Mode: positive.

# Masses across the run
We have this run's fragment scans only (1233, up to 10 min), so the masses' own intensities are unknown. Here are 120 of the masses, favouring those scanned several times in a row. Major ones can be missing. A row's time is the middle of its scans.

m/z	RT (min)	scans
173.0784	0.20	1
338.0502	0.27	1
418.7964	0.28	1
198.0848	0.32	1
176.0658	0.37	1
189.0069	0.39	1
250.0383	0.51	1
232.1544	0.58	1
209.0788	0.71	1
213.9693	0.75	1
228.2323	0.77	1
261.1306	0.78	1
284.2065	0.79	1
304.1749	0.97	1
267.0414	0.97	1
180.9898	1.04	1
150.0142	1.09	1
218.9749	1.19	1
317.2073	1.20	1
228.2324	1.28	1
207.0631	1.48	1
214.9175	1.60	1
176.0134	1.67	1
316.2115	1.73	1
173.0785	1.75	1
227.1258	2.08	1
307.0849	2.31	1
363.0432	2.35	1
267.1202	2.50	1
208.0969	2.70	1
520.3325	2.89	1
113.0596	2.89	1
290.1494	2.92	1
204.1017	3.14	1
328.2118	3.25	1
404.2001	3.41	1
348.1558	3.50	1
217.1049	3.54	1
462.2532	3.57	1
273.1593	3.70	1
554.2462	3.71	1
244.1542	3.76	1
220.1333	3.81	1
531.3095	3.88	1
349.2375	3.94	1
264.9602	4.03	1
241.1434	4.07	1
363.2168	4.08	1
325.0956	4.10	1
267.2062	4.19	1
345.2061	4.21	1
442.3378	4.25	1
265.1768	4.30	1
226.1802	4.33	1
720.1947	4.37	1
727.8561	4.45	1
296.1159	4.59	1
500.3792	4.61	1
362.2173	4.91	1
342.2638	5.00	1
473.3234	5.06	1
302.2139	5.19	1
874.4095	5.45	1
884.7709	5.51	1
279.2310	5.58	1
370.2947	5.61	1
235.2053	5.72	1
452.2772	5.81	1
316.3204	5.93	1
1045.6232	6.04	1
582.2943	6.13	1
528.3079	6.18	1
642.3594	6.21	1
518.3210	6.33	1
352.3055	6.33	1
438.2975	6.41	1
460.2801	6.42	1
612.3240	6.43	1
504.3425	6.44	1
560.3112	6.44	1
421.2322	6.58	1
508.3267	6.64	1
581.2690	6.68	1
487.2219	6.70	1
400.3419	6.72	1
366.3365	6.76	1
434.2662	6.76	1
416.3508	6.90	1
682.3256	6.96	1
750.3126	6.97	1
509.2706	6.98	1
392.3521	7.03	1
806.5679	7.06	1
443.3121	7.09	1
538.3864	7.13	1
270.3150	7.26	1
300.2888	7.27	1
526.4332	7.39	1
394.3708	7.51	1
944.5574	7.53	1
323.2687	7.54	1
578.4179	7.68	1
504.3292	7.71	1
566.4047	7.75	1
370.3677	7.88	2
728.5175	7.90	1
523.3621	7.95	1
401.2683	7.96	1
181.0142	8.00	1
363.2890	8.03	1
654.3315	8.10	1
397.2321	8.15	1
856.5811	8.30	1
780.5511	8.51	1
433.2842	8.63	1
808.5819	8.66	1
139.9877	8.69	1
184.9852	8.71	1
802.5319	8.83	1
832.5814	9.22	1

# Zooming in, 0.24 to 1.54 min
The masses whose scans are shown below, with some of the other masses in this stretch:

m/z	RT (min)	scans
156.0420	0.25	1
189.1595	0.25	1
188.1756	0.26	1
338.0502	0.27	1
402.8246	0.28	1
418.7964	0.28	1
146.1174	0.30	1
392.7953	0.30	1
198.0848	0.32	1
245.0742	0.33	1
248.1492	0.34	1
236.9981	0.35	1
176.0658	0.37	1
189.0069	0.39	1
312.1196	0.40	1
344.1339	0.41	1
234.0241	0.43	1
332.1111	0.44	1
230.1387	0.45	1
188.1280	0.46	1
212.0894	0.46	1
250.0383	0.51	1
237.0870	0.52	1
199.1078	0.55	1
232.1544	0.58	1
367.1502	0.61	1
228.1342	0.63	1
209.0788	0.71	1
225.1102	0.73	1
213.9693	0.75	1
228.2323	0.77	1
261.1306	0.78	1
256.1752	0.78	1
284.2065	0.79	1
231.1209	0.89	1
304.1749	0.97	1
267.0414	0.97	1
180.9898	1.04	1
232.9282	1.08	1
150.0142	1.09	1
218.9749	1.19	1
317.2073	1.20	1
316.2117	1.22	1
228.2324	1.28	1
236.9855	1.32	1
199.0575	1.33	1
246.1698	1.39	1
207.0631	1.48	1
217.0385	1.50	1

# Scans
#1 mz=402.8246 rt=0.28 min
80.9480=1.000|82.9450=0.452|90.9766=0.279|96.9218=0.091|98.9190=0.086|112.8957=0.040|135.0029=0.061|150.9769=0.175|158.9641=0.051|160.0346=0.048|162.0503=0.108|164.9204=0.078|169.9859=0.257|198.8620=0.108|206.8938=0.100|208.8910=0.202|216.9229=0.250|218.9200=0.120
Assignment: Likely inorganic or metal-containing ion. Confidence 0.80.

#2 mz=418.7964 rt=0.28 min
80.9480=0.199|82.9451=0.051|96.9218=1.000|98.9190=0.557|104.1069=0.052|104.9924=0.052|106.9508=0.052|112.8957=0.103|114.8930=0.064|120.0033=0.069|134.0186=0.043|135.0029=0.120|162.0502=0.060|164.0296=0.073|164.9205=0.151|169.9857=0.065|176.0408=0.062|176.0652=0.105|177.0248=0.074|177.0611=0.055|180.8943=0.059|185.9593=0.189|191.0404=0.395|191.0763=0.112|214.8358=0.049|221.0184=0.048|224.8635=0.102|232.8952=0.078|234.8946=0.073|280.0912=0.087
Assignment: Likely inorganic or metal-containing ion. Confidence 0.80.

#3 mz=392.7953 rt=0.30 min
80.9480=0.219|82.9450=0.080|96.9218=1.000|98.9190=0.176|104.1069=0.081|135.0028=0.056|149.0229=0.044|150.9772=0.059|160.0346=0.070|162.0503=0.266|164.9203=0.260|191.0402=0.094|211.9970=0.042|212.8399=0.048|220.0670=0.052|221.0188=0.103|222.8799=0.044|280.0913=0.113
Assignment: Likely inorganic or metal-containing ion. A better scan would help confirm this. Confidence 0.78.

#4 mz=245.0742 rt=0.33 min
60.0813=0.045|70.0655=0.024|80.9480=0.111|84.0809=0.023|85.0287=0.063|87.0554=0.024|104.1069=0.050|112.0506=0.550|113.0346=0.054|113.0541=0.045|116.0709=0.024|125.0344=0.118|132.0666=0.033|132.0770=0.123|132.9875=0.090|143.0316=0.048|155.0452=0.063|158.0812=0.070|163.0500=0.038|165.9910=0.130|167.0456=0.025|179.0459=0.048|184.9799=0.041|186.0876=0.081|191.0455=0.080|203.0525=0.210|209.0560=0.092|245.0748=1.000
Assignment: Tentative composition C7H14N2NaO6+.

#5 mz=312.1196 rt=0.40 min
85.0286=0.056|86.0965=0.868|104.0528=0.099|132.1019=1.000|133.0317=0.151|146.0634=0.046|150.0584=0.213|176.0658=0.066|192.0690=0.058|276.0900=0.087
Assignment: Low-mass fragments fit 132.1019 C6H14NO2+, 86.0965 C5H12N+, 85.0286 C4H5O2+.

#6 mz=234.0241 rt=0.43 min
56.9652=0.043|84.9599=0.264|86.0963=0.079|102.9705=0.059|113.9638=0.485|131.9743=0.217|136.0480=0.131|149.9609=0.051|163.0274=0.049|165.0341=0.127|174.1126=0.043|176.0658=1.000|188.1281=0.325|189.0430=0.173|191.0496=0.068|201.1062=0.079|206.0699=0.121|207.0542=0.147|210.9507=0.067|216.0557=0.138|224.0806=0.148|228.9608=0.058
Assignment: Losses from the precursor: H3PO4 to 136.0480.

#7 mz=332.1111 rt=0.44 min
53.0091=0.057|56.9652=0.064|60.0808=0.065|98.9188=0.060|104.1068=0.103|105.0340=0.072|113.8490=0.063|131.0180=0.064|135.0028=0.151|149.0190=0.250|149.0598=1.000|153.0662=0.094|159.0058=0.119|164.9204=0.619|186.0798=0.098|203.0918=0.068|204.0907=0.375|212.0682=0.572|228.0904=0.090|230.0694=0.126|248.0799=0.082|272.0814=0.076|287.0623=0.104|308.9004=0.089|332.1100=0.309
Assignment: Low-mass fragments fit 153.0662 C7H9N2O2+, 104.1068 C5H14NO+, 60.0808 C3H10N+.

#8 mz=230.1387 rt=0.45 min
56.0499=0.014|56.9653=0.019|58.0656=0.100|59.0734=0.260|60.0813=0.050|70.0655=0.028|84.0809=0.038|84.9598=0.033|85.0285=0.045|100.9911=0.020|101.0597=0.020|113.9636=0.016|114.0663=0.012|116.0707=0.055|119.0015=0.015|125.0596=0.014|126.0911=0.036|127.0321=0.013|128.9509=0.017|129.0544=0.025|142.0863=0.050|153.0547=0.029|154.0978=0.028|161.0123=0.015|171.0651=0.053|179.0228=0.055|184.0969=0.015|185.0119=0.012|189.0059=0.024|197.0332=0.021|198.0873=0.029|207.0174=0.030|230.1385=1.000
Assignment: Composition C11H20NO4+; not identified further. A better scan would help confirm this. Confidence 0.94.
Annotated peaks: 56.0499 C3H6N+ | 58.0656 C3H8N+ | 60.0813 C3H10N+ | 70.0655 C4H8N+ | 84.0809 C5H10N+ | 85.0285 C4H5O2+ | 101.0597 C5H9O2+ | 116.0707 C5H10NO2+ | 125.0596 C7H9O2+ | 126.0911 C7H12NO+ | 129.0544 C6H9O3+ | 142.0863 C7H12NO2+ | 153.0547 C8H9O3+ | 171.0651 C8H11O4+ | 184.0969 C9H14NO3+ | 230.1385 C11H20NO4+ (precursor)

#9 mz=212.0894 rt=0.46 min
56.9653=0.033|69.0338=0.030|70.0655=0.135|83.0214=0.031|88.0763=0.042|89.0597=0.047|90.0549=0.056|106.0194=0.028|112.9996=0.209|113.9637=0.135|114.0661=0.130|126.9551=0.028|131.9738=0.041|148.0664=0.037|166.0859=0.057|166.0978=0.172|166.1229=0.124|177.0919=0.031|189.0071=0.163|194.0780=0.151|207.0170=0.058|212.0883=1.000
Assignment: Composition C8H15NNaO4+; not identified further. Another ion of the same compound would help confirm this.

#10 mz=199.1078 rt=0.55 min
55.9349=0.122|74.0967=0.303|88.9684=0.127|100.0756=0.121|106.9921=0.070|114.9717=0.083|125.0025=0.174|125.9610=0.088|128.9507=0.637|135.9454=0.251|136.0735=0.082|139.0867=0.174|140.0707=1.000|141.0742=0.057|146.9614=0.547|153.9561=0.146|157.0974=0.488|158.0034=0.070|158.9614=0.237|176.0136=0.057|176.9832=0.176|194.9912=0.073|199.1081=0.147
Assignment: Ion C9H15N2O3+, likely [M+H]+ of C9H14N2O3; structure open. Much of the strong signal is not assigned to this ion.

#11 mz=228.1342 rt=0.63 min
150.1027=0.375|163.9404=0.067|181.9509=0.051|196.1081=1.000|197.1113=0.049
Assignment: Ion C10H18N3O3+, likely [M+H]+ of C10H17N3O3; structure open. A better scan would help confirm this. Confidence 0.86.
Ranked candidates for C10H17N3O3 [M+H]+: CCCC=CC(=O)NC(=N)N(C)CC(=O)O (in silico), p=12% | 5-imino-4-methyl-1-oxa-4,6-diazacyclododecane-2,7-dione, CN1CC(=O)OCCCCCC(=O)NC1=N, p=4% | something else, p=84%
Annotated peaks: 150.1027 C8H12N3+ | 196.1081 C9H14N3O2+

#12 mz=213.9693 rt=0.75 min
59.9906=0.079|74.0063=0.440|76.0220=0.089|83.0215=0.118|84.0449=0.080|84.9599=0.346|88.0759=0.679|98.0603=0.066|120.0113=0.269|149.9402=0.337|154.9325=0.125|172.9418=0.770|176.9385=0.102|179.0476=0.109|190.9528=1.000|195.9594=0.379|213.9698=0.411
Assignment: Likely inorganic or metal-containing ion. Confidence 0.80.

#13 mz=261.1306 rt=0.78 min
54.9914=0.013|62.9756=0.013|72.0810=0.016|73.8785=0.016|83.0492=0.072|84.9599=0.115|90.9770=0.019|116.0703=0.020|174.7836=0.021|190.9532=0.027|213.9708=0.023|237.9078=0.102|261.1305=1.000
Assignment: Composition C10H22NaO6+; not identified further. Another ion of the same compound would help confirm this.

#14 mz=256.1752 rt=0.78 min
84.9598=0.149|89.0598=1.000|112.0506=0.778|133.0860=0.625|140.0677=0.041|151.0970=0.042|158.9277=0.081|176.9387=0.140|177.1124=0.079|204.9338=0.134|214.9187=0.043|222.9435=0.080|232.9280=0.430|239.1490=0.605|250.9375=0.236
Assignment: [M+NH4]+ of C10H22O6, probably pentaethylene glycol, OCCOCCOCCOCCOCCO. Confidence 0.82. Class: Organooxygen compounds.
Ranked candidates for C10H22O6 [M+NH4]+: pentaethylene glycol, OCCOCCOCCOCCOCCO, p=82% | something else, p=18%
Annotated peaks: 89.0598 C4H9O2+ | 133.0860 C6H13O3+ | 151.0970 C6H15O4+ | 177.1124 C8H17O4+ | 239.1490 C10H23O6+

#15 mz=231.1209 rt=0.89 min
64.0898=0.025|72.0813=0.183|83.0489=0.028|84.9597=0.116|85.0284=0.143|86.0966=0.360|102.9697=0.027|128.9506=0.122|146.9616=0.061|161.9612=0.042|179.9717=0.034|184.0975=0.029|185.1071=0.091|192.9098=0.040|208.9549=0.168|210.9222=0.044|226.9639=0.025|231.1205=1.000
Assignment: Low-mass fragments fit 86.0966 C5H12N+, 85.0284 C4H5O2+, 83.0489 C5H7O+, 72.0813 C4H10N+.

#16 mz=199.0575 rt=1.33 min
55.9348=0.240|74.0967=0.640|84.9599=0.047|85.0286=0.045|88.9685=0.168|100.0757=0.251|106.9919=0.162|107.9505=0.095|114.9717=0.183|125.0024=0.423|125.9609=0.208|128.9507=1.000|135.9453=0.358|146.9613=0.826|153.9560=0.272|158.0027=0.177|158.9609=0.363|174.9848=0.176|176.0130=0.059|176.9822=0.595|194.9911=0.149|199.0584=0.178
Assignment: No confident match or formula.

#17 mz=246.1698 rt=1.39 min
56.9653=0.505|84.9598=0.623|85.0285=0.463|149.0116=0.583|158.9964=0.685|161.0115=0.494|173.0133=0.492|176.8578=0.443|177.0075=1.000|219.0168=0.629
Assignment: Tentative composition C12H24NO4+. Much of the strong signal is not assigned to this ion.

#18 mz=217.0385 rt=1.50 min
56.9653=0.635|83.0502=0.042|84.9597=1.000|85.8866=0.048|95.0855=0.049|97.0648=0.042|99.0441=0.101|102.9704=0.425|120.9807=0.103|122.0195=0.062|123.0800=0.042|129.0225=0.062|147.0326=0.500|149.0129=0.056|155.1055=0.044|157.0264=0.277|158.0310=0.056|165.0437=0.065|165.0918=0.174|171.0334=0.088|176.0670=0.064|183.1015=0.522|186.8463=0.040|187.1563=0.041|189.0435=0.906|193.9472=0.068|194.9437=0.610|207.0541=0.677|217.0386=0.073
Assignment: Losses from the precursor: CO to 189.0435. Low-mass fragments fit 99.0441 C5H7O2+.

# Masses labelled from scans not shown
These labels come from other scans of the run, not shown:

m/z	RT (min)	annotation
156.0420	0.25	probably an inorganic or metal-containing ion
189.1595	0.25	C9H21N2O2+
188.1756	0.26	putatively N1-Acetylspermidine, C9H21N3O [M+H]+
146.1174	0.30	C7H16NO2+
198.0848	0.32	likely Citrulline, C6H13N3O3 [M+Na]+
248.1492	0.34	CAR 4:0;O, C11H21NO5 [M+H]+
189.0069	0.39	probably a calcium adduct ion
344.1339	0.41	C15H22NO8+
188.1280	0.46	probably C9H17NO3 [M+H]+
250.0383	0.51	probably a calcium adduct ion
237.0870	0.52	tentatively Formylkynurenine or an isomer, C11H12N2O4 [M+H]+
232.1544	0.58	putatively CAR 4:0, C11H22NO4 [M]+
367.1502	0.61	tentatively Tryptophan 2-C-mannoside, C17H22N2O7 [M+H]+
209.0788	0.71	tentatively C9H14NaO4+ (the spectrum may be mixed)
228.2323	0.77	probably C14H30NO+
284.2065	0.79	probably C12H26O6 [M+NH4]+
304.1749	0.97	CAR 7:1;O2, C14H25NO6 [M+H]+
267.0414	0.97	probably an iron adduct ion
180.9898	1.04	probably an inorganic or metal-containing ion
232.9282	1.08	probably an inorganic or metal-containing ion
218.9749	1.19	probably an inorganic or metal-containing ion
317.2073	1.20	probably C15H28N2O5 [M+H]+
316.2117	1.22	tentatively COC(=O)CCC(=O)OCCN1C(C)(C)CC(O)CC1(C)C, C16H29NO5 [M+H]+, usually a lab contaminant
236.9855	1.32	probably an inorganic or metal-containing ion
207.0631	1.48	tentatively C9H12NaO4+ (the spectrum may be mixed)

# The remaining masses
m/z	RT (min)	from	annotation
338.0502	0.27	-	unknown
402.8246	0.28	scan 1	probably an inorganic or metal-containing ion
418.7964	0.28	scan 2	probably an inorganic or metal-containing ion
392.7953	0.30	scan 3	probably an inorganic or metal-containing ion
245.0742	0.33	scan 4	tentatively C7H14N2NaO6+
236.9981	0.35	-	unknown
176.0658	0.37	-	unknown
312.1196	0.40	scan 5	unknown
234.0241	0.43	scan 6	unknown
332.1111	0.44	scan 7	unknown
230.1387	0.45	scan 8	probably C11H20NO4+
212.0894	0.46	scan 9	probably C8H15NNaO4+
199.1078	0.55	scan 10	probably C9H14N2O3 [M+H]+ (the spectrum may be mixed)
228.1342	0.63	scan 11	probably C10H17N3O3 [M+H]+
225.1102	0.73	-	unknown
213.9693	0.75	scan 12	probably an inorganic or metal-containing ion
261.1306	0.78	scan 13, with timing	probably [M+Na]+ of the molecule that gives 256.1752 (likely pentaethylene glycol), usually a lab contaminant
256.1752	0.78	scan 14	likely pentaethylene glycol, C10H22O6 [M+NH4]+, usually a lab contaminant
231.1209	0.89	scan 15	unknown
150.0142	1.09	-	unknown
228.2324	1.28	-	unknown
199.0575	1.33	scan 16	unknown
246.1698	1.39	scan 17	tentatively C12H24NO4+ (the spectrum may be mixed)
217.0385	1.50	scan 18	unknown

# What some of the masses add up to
- At 0.78 min, 2 masses probably come from one molecule, likely pentaethylene glycol (C10H22O6), usually a lab contaminant: 256.1752 [M+NH4]+ and 261.1306 [M+Na]+.